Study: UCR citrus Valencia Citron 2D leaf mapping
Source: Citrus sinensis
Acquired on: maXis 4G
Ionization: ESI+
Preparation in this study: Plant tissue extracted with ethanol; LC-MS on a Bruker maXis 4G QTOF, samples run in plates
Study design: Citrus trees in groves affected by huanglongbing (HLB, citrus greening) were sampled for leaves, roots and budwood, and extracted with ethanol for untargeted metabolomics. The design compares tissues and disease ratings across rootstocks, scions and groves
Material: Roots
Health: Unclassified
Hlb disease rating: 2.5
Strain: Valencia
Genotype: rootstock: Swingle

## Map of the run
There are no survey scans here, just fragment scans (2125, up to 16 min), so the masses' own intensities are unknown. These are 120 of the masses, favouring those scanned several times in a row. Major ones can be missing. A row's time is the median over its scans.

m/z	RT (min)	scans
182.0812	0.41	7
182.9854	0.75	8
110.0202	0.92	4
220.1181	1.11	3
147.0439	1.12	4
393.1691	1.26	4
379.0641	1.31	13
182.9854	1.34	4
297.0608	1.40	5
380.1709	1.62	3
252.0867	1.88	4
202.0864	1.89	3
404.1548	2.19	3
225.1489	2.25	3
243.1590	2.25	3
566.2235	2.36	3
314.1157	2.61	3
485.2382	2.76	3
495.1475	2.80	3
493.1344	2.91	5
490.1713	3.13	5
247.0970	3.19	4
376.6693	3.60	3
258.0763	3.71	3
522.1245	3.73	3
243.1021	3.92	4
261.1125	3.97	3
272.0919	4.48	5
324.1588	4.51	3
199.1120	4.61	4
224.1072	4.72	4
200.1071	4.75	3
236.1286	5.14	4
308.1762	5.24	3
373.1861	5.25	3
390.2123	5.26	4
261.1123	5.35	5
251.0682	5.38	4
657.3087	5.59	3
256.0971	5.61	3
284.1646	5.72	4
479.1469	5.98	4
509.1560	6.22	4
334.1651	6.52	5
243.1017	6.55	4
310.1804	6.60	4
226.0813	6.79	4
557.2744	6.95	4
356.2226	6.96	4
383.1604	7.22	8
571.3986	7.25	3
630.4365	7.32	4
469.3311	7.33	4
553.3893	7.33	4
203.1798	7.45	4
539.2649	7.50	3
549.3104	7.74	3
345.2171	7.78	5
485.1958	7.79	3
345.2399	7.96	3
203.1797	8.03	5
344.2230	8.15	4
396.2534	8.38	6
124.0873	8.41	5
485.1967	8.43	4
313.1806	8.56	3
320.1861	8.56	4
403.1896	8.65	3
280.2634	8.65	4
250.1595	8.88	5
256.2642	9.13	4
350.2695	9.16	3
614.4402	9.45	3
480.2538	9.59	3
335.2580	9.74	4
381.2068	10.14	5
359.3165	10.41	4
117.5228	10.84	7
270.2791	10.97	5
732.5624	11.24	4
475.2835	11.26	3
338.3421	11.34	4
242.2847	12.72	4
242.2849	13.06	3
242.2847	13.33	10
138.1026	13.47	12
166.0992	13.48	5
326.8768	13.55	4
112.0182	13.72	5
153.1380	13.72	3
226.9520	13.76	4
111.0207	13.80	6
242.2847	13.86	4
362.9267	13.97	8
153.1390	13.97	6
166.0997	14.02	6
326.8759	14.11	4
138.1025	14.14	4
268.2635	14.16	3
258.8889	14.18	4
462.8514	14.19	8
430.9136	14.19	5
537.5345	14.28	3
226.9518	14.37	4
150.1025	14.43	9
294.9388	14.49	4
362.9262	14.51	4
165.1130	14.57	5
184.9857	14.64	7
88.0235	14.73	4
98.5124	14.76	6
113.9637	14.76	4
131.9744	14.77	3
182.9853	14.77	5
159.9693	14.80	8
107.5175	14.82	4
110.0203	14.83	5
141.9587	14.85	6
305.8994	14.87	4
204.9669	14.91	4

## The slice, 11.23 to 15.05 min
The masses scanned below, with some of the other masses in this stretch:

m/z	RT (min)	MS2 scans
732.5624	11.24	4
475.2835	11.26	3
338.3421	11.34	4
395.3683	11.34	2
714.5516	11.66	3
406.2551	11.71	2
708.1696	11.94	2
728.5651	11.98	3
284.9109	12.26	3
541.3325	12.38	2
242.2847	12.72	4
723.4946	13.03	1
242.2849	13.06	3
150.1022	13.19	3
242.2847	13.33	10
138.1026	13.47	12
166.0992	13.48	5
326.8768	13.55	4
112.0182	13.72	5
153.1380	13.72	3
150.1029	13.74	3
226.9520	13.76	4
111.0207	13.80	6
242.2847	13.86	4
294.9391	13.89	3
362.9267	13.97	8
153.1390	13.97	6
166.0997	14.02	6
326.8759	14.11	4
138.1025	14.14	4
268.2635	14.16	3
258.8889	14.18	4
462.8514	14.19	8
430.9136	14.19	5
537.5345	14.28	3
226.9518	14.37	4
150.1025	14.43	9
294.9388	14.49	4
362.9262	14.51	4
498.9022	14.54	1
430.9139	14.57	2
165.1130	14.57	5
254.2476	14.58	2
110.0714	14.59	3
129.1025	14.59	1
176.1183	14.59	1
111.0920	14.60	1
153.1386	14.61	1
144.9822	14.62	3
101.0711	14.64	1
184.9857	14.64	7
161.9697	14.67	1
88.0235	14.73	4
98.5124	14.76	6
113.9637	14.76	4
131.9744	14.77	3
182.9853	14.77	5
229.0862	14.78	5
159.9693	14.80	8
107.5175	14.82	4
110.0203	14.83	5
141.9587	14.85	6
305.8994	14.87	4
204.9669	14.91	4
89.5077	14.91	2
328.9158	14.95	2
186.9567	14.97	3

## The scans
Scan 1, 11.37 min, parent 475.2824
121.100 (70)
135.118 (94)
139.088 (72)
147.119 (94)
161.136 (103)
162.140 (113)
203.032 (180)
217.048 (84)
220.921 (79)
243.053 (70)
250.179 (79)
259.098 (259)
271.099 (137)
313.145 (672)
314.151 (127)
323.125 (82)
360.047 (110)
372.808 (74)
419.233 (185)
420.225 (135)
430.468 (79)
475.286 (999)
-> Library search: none. No formula scored well. By mass alone: 139.088 C7H11N2O+, 135.118 C10H15+.

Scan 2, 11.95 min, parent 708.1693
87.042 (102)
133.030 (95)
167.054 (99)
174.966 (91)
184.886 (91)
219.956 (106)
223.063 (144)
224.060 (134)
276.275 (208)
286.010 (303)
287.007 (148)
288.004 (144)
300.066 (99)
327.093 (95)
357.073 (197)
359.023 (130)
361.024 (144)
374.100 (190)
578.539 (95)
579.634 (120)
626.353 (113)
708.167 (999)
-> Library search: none. No formula scored well.

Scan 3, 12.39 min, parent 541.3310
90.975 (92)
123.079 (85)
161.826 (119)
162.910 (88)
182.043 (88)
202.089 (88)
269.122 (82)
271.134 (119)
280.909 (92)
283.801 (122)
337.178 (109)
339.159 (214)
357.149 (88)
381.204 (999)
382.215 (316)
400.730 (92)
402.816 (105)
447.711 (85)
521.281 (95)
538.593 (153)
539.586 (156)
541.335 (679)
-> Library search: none. Candidate ion formulas, none certain: C29H50O7P+, score 0.19.

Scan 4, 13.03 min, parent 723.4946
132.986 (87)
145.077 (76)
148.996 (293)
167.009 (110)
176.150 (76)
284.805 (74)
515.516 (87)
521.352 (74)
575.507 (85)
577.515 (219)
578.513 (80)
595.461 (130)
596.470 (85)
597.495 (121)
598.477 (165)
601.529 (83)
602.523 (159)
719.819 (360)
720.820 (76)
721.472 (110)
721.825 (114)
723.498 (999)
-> Best ion formula, uncertain: C39H73NaO8P+. This scan alone may not settle the call.

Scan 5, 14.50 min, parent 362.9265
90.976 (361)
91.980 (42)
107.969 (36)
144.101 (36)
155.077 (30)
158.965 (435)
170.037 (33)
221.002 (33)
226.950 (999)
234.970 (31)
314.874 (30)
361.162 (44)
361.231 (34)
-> Likely salt cluster ion.

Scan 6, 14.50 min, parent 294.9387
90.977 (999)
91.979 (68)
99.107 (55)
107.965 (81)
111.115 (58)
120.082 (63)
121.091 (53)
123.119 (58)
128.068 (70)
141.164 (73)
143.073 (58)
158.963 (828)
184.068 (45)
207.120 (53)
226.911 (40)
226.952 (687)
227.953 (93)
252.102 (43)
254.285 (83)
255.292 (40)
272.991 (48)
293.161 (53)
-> Likely salt cluster ion.

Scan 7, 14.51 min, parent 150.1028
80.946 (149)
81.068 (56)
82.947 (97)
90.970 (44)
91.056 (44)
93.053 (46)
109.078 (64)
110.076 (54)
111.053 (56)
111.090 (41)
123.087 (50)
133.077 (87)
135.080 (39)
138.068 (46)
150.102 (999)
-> Composition C8H12N3+; not identified further. This scan alone may not settle the call.

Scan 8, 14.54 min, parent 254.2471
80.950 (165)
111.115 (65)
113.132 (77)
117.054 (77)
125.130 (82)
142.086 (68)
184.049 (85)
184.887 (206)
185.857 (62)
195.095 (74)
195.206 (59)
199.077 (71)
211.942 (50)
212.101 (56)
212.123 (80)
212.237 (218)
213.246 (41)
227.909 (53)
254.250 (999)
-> Best ion formula, uncertain: C16H32NO+. This scan alone may not settle the call.

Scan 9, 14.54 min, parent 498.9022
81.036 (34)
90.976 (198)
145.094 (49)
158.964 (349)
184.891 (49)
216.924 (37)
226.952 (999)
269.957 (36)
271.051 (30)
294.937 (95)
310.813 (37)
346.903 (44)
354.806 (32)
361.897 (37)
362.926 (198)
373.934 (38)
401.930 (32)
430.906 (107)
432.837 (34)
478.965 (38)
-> Likely salt cluster ion.

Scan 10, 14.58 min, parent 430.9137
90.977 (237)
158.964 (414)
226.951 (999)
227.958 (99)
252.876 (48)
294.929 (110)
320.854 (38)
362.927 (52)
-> Likely salt cluster ion.

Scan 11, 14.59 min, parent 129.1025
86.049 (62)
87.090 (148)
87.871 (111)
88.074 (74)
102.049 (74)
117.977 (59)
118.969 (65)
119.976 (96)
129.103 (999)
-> Composition C6H13N2O+; not identified further. This scan alone may not settle the call.

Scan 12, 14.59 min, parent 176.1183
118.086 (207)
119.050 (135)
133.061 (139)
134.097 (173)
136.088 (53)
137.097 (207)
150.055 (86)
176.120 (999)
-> Best ion formula, uncertain: C10H14N3+. This scan alone may not settle the call.

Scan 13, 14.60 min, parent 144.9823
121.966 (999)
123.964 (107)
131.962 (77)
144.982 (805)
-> Likely inorganic or metal-containing ion.

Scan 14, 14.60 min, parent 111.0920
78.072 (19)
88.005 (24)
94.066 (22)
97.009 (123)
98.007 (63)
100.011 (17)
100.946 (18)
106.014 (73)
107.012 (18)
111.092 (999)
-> Best ion formula, uncertain: C6H11N2+. This scan alone may not settle the call.

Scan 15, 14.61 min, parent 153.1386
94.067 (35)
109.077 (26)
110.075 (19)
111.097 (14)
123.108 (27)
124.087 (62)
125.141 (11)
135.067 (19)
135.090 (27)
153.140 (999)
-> Composition C9H17N2+; not identified further. This scan alone may not settle the call.

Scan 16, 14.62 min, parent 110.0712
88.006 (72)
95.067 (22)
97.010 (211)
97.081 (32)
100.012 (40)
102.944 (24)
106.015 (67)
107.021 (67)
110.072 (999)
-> C5H8N3+; most likely C5H7N3 as [M+H]+. No structure assigned.

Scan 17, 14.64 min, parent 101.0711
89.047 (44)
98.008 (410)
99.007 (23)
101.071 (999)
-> Composition C4H9N2O+; not identified further. This scan alone may not settle the call.

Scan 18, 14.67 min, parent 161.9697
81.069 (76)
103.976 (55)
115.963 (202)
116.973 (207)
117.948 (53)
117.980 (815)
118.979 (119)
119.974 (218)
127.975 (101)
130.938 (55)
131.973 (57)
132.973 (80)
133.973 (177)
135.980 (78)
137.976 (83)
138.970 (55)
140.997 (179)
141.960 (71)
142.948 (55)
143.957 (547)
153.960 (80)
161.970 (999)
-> Likely inorganic or metal-containing ion. This scan alone may not settle the call.

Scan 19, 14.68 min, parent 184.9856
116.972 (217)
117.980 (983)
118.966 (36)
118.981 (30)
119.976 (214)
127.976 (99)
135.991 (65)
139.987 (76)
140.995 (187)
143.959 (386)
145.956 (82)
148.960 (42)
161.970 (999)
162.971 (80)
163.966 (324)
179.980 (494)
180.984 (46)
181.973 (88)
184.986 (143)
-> Likely inorganic or metal-containing ion.

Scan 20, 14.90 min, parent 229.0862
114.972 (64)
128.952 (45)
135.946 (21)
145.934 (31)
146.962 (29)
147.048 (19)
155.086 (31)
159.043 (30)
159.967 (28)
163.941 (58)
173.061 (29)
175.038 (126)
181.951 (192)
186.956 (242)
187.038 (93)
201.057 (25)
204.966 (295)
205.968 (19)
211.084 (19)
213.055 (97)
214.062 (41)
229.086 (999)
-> C14H13O3+; most likely C14H12O3 as [M+H]+. No structure assigned.

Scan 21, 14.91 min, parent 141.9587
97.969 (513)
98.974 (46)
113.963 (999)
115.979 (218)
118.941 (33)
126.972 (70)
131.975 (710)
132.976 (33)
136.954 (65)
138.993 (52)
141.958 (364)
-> Likely inorganic or metal-containing ion.

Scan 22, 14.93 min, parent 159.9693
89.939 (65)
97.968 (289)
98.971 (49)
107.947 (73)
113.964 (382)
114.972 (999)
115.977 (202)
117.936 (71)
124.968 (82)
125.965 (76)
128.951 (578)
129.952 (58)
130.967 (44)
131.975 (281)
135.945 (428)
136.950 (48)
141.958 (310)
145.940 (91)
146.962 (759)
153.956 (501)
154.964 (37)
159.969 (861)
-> Likely inorganic or metal-containing ion.

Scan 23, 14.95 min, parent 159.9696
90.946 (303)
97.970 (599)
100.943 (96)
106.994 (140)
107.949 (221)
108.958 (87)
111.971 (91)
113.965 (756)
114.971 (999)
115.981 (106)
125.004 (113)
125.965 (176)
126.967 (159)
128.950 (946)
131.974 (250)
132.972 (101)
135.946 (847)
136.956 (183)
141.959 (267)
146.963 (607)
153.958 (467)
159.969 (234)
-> Likely inorganic or metal-containing ion.

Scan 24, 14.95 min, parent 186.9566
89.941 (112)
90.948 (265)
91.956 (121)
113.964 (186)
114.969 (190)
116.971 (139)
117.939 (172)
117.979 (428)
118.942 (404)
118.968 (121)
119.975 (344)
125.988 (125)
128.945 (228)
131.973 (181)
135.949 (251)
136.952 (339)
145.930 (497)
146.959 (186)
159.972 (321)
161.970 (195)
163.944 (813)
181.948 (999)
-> Likely inorganic or metal-containing ion.

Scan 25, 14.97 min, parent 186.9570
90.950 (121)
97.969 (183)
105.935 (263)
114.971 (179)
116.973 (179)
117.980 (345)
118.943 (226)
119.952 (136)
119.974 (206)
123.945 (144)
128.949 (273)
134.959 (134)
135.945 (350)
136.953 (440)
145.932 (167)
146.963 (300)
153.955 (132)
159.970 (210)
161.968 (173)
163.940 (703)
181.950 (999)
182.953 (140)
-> Likely inorganic or metal-containing ion.

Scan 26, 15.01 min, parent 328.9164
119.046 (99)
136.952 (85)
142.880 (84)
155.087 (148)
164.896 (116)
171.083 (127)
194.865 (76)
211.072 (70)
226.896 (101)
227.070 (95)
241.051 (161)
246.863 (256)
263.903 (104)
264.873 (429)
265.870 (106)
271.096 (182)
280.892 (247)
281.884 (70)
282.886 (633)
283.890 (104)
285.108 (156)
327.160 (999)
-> Likely inorganic or metal-containing ion. This scan alone may not settle the call.

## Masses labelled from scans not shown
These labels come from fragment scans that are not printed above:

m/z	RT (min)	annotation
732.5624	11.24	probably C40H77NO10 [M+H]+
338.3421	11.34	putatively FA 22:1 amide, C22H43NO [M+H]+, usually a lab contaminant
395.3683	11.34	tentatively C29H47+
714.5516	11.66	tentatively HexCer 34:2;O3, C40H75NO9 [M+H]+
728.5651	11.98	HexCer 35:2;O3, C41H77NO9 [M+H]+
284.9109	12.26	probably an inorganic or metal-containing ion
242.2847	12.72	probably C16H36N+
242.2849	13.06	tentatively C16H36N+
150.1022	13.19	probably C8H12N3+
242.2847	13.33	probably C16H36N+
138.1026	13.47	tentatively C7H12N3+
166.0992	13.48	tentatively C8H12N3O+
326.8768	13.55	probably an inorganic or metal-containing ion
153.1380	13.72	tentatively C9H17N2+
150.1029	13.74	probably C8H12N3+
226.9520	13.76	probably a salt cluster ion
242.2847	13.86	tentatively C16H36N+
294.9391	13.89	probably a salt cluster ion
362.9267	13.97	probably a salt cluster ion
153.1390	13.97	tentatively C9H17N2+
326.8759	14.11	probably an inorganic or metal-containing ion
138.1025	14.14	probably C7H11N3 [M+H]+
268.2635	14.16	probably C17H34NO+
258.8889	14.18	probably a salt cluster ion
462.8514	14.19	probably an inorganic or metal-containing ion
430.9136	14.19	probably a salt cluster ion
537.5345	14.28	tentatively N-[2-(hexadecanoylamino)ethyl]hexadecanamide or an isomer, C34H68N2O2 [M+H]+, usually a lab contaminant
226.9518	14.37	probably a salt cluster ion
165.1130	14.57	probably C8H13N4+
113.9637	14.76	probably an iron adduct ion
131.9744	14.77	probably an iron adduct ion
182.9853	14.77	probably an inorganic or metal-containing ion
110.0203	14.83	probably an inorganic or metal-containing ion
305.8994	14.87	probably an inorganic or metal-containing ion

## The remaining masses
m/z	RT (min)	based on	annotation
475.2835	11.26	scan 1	no label
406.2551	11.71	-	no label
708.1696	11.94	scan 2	no label
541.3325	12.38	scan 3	no label
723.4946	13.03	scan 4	tentatively C39H73NaO8P+
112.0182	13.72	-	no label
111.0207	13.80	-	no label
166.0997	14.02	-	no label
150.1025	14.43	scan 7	probably C8H12N3+
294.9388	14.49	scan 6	probably a salt cluster ion
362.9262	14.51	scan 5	probably a salt cluster ion
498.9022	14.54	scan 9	probably a salt cluster ion
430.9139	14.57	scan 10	probably a salt cluster ion
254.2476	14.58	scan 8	tentatively C16H32NO+
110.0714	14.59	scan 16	probably C5H7N3 [M+H]+
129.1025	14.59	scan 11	probably C6H13N2O+
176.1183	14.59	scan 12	tentatively C10H14N3+
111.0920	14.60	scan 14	tentatively C6H11N2+
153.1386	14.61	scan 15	probably C9H17N2+
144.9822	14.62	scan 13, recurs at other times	probably an inorganic or metal-containing ion (perhaps background, or a peak's tail)
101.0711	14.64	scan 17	probably C4H9N2O+
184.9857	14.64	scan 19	probably an inorganic or metal-containing ion
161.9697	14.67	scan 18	probably an inorganic or metal-containing ion
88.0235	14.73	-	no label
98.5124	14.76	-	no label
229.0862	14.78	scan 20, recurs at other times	probably C14H12O3 [M+H]+ (perhaps background, or a peak's tail)
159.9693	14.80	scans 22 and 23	probably an inorganic or metal-containing ion
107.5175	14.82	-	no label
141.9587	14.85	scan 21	probably an inorganic or metal-containing ion
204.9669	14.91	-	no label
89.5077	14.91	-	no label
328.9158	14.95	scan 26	probably an inorganic or metal-containing ion
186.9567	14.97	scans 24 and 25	probably an inorganic or metal-containing ion